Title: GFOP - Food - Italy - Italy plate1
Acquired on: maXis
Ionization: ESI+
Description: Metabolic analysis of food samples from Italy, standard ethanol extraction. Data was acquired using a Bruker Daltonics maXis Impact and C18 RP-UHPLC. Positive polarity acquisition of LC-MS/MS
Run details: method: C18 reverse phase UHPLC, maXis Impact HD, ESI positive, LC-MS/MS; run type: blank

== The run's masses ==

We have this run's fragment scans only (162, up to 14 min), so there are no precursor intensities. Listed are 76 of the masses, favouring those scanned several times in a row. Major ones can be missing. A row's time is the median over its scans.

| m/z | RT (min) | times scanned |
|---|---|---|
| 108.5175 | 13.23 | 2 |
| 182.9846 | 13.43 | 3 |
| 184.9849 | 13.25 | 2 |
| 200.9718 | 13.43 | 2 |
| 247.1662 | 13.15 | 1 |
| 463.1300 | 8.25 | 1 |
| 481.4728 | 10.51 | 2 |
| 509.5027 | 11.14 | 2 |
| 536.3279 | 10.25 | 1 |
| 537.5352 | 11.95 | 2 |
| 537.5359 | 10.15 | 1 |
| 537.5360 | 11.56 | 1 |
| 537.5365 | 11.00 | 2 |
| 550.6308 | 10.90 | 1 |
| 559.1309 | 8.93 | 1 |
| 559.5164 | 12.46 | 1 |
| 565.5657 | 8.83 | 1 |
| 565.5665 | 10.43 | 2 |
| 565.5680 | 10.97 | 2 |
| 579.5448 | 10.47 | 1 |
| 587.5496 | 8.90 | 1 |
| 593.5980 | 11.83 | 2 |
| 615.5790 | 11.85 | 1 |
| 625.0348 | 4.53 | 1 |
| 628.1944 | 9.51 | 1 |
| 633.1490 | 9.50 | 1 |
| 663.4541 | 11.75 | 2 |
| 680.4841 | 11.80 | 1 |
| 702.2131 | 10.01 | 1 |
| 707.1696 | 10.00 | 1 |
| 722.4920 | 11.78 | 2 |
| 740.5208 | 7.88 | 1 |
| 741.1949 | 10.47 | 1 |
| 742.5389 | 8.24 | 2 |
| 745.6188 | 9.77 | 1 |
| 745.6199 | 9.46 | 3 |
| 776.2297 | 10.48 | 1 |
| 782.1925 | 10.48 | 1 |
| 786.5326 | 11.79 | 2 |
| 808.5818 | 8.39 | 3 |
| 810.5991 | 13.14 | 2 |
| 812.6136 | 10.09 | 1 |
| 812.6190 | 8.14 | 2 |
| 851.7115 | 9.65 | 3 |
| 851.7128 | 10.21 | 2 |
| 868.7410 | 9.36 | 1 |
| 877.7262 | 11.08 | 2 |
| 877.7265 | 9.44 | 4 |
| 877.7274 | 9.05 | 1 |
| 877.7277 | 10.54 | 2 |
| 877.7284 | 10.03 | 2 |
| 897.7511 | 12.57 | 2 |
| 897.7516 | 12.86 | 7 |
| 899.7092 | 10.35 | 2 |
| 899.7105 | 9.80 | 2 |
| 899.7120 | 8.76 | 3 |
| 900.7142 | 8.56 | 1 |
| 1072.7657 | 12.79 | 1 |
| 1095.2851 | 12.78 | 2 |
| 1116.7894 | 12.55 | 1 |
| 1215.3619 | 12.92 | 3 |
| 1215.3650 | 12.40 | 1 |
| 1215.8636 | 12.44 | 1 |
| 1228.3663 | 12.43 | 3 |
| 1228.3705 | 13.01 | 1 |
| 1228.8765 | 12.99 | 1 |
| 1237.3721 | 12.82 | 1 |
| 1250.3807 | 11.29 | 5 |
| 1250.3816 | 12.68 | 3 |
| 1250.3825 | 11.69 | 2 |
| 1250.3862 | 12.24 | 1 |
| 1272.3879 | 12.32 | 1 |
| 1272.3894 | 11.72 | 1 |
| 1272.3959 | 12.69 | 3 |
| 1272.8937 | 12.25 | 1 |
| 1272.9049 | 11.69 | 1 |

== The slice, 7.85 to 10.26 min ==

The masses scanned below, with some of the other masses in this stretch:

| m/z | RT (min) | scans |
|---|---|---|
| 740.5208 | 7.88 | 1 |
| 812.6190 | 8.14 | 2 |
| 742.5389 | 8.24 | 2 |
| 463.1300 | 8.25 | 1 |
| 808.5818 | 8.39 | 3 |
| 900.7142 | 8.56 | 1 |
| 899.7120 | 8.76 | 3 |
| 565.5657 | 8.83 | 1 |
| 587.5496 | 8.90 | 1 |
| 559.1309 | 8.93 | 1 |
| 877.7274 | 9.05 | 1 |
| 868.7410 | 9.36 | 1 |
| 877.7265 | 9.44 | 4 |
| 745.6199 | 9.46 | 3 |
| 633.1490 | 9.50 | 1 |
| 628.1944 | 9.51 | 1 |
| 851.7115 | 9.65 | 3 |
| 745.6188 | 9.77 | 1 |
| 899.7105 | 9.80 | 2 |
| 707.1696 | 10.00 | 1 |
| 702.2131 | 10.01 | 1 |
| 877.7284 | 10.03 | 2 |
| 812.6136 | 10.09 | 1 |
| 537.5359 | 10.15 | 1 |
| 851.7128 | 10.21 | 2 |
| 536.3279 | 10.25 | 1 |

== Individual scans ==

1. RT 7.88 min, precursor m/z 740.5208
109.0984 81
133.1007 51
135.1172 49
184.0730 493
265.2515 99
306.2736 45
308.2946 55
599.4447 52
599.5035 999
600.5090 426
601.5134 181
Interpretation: The ion is C41H75NO8P+. Class: Glycerophospholipids.
Peak formulas, by exact mass:
133.1007 C10H13+
135.1172 C10H15+
184.0730 C5H15NO4P+
265.2515 C18H33O+
308.2946 C20H38NO+
599.4447 C34H64O6P+ loss of C7H11NO2
599.5035 C39H67O4+ loss of C2H8NO4P

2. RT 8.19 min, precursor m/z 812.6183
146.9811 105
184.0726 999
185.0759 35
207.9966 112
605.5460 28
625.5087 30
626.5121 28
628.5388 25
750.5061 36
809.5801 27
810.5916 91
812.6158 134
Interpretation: Likely formula C46H86NO8P ([M+H]+, ion C46H87NO8P+). Class: Glycerophospholipids.
Peak formulas, by exact mass:
184.0726 C5H15NO4P+
812.6158 precursor

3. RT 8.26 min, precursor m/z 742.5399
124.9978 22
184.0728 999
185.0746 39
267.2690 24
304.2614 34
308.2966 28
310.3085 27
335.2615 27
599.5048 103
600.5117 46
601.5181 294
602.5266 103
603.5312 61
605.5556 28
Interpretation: The ion is C41H77NO8P+. Class: Glycerophospholipids.
Peak formulas, by exact mass:
184.0728 C5H15NO4P+
599.5048 C39H67O4+
600.5117 C35H71NO4P+ loss of C6H6O4
601.5181 C39H69O4+ loss of C2H8NO4P
602.5266 C35H73NO4P+ loss of C6H4O4
603.5312 C39H71O4+ loss of C2H6NO4P

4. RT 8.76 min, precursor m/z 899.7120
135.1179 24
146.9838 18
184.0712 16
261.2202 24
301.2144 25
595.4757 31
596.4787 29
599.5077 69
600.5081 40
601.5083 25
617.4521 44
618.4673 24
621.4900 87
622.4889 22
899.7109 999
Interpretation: Likely formula C57H96O6 ([M+Na]+, ion C57H96NaO6+). Class: Glycerolipids.
Peak formulas, by exact mass:
261.2202 C18H29O+
621.4900 C41H65O4+
899.7109 precursor

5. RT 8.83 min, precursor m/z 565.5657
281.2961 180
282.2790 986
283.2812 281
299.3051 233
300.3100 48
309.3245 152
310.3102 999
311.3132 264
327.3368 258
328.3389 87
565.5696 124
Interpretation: Likely formula C36H72N2O2 ([M+H]+, ion C36H73N2O2+). Class: Fatty Acyls.
Peak formulas, by exact mass:
281.2961 C18H37N2+
282.2790 C18H36NO+
299.3051 C18H39N2O+
309.3245 C20H41N2+
310.3102 C20H40NO+
327.3368 C20H43N2O+
565.5696 precursor
Structure candidates for C36H72N2O2 [M+H]+, most likely first:
N-[2-(hexadecanoylamino)ethyl]octadecanamide, CCCCCCCCCCCCCCCCCC(=O)NCCNC(=O)CCCCCCCCCCCCCCC (0.59)
none of these (0.41)

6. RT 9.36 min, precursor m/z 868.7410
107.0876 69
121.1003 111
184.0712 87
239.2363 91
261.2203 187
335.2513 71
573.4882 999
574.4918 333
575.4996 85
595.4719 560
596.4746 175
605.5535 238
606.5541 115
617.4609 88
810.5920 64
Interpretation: The ion is C55H98NO6+. Class: Glycerolipids.
Peak formulas, by exact mass:
121.1003 C9H13+
239.2363 C16H31O+
261.2203 C18H29O+
573.4882 C37H65O4+
575.4996 C37H67O4+
595.4719 C39H63O4+
605.5535 C42H71NO+•

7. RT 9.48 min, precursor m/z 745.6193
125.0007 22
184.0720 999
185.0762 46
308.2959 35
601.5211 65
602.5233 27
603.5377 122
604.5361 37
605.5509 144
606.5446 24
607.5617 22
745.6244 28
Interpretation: Lipid: SM 37:1;O2 (C42H85N2O6P, [M+H]+).
Peak formulas, by exact mass:
184.0720 C5H15NO4P+
745.6244 precursor

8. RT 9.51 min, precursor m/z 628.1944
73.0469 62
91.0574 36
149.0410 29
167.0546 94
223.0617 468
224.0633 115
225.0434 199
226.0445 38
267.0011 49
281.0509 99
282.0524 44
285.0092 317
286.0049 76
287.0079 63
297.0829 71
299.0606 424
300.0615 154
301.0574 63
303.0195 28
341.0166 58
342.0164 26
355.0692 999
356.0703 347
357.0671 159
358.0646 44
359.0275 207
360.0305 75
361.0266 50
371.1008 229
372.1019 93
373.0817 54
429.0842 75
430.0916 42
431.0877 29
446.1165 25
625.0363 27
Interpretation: Reads as siloxane background ion.

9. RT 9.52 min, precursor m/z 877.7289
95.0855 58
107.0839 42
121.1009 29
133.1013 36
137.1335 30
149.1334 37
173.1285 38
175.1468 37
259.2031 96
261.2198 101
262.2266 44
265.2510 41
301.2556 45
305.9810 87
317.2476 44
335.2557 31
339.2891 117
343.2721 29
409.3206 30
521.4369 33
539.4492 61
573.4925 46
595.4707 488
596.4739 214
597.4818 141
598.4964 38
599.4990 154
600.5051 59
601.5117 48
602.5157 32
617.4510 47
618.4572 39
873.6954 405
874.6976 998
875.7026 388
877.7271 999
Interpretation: The ion is C57H97O6+.

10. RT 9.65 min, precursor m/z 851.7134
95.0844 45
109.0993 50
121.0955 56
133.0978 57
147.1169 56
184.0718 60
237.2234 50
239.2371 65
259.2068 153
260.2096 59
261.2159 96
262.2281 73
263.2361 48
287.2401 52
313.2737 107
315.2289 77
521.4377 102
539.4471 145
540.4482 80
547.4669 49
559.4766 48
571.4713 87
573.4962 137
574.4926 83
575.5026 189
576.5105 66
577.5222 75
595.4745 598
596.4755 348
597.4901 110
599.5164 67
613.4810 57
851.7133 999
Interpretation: Best ion formula, uncertain: C55H95O6+.
Peak formulas, by exact mass:
95.0844 C7H11+
147.1169 C11H15+
239.2371 C16H31O+
259.2068 C18H27O+
262.2281 C18H30O+•
263.2361 C18H31O+
313.2737 C19H37O3+
315.2289 C21H31O2+
539.4471 C36H59O3+
540.4482 C36H60O3+•
547.4669 C35H63O4+
571.4713 C37H63O4+
574.4926 C37H66O4+•
575.5026 C37H67O4+
576.5105 C37H68O4+•
595.4745 C39H63O4+
596.4755 C39H64O4+•
597.4901 C39H65O4+
613.4810 C39H65O5+
851.7133 precursor

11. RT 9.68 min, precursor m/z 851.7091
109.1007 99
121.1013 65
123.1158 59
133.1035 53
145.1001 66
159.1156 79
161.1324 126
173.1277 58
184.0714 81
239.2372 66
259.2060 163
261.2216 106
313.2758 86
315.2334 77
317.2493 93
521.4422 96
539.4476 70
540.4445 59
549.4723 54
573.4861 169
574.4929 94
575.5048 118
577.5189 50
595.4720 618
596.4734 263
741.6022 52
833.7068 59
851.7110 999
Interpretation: Best ion formula, uncertain: C55H95O6+.
Peak formulas, by exact mass:
109.1007 C8H13+
121.1013 C9H13+
123.1158 C9H15+
145.1001 C11H13+
159.1156 C12H15+
161.1324 C12H17+
239.2372 C16H31O+
259.2060 C18H27O+
261.2216 C18H29O+
539.4476 C36H59O3+
573.4861 C37H65O4+
574.4929 C37H66O4+•
575.5048 C37H67O4+
577.5189 C37H69O4+
595.4720 C39H63O4+
741.6022 C47H81O6+ loss of C8H14
851.7110 precursor

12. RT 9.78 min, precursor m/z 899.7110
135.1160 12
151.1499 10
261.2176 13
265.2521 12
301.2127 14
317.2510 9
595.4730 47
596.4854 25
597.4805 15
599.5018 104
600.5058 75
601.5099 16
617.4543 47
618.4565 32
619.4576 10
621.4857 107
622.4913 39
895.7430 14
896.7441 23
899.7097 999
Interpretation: Likely formula C57H96O6 ([M+Na]+, ion C57H96NaO6+). Class: Glycerolipids.
Peak formulas, by exact mass:
135.1160 C10H15+
261.2176 C16H30NaO+
265.2521 C18H33O+
595.4730 C39H63O4+
597.4805 C37H66NaO4+
618.4565 C39H63NaO4+•
899.7097 precursor

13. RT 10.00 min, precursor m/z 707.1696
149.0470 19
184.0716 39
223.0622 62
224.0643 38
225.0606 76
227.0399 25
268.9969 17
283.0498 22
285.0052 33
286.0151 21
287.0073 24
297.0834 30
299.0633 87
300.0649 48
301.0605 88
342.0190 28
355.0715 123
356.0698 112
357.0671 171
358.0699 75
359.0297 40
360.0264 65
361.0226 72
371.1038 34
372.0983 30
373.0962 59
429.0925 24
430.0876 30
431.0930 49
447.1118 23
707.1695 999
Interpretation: Reads as siloxane background ion. This scan alone may not settle the call.

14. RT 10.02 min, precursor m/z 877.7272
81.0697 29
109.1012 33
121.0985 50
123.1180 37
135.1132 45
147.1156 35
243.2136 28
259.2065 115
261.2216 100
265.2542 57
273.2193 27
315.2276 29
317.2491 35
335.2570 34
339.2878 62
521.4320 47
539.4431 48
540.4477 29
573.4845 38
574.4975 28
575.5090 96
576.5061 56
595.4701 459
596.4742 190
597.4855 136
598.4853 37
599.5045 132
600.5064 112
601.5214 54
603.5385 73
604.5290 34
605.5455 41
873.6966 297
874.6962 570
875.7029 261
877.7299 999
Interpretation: The ion is C57H97O6+.

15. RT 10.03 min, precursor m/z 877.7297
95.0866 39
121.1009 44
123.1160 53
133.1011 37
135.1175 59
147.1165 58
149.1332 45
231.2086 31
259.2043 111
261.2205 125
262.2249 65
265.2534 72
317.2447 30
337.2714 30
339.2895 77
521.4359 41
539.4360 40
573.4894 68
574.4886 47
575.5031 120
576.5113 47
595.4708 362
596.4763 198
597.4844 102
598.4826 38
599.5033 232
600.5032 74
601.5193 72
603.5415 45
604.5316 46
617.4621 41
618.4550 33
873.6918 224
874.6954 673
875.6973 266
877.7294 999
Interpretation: The ion is C57H97O6+. Class: Glycerolipids.
Peak formulas, by exact mass:
121.1009 C9H13+
123.1160 C9H15+
133.1011 C10H13+
135.1175 C10H15+
147.1165 C11H15+
231.2086 C17H27+
259.2043 C18H27O+
261.2205 C18H29O+
265.2534 C18H33O+
317.2447 C21H33O2+
337.2714 C21H37O3+
339.2895 C21H39O3+
521.4359 C36H57O2+
573.4894 C37H65O4+
575.5031 C37H67O4+
595.4708 C39H63O4+
596.4763 C39H64O4+•
597.4844 C39H65O4+
599.5033 C39H67O4+
601.5193 C39H69O4+
877.7294 precursor

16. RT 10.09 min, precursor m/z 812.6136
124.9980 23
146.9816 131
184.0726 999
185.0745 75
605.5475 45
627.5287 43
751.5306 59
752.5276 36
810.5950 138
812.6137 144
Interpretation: Likely formula C46H86NO8P ([M+H]+, ion C46H87NO8P+). Class: Glycerophospholipids.
Peak formulas, by exact mass:
184.0726 C5H15NO4P+
605.5475 C39H73O4+
627.5287 C41H71O4+
812.6137 precursor

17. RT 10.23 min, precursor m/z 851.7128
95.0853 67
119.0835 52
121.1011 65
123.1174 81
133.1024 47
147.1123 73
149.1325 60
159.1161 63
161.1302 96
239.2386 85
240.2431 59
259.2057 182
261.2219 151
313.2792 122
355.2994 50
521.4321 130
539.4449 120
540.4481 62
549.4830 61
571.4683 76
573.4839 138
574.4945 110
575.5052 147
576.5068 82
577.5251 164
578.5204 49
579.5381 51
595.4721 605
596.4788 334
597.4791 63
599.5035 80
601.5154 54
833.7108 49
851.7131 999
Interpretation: Best ion formula, uncertain: C55H95O6+.
Peak formulas, by exact mass:
95.0853 C7H11+
121.1011 C9H13+
123.1174 C9H15+
149.1325 C11H17+
159.1161 C12H15+
259.2057 C18H27O+
261.2219 C18H29O+
355.2994 C25H39O+
521.4321 C36H57O2+
539.4449 C36H59O3+
540.4481 C36H60O3+•
549.4830 C35H65O4+
571.4683 C37H63O4+
573.4839 C37H65O4+
574.4945 C37H66O4+•
575.5052 C37H67O4+
576.5068 C37H68O4+•
595.4721 C39H63O4+
596.4788 C39H64O4+•
599.5035 C39H67O4+
601.5154 C39H69O4+
851.7131 precursor

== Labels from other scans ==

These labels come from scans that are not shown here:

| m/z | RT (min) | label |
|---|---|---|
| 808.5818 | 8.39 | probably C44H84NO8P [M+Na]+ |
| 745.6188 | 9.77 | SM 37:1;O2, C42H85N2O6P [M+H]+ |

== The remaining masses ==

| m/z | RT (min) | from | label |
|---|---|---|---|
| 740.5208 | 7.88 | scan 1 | C41H75NO8P+ |
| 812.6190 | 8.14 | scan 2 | probably C46H86NO8P [M+H]+ |
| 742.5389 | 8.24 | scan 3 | C41H77NO8P+ |
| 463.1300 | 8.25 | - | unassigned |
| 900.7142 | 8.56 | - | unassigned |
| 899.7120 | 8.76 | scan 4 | probably C57H96O6 [M+Na]+ |
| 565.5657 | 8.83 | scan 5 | probably C36H72N2O2 [M+H]+ |
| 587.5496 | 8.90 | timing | probably [M+Na]+ of the molecule that gives 565.5657 (C36H72N2O2) |
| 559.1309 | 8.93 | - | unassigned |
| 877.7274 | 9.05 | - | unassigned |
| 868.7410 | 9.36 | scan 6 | C55H98NO6+ |
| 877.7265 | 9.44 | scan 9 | probably C57H97O6+ |
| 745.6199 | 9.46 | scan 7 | SM 37:1;O2, C42H85N2O6P [M+H]+ |
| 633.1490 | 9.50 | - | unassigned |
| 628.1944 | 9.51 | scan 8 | probably a siloxane background ion |
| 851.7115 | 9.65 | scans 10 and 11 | tentatively C55H95O6+ |
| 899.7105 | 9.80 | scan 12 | probably C57H96O6 [M+Na]+ |
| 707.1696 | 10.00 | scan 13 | probably a siloxane background ion |
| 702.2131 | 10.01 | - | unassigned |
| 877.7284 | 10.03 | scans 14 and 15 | probably C57H97O6+ |
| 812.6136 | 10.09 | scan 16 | probably C46H86NO8P [M+H]+ |
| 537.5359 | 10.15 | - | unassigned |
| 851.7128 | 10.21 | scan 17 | tentatively C55H95O6+ |
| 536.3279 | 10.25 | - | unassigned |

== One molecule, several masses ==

- At 8.83 min, 2 masses probably come from one molecule, C36H72N2O2: 565.5657 [M+H]+ and 587.5496 [M+Na]+.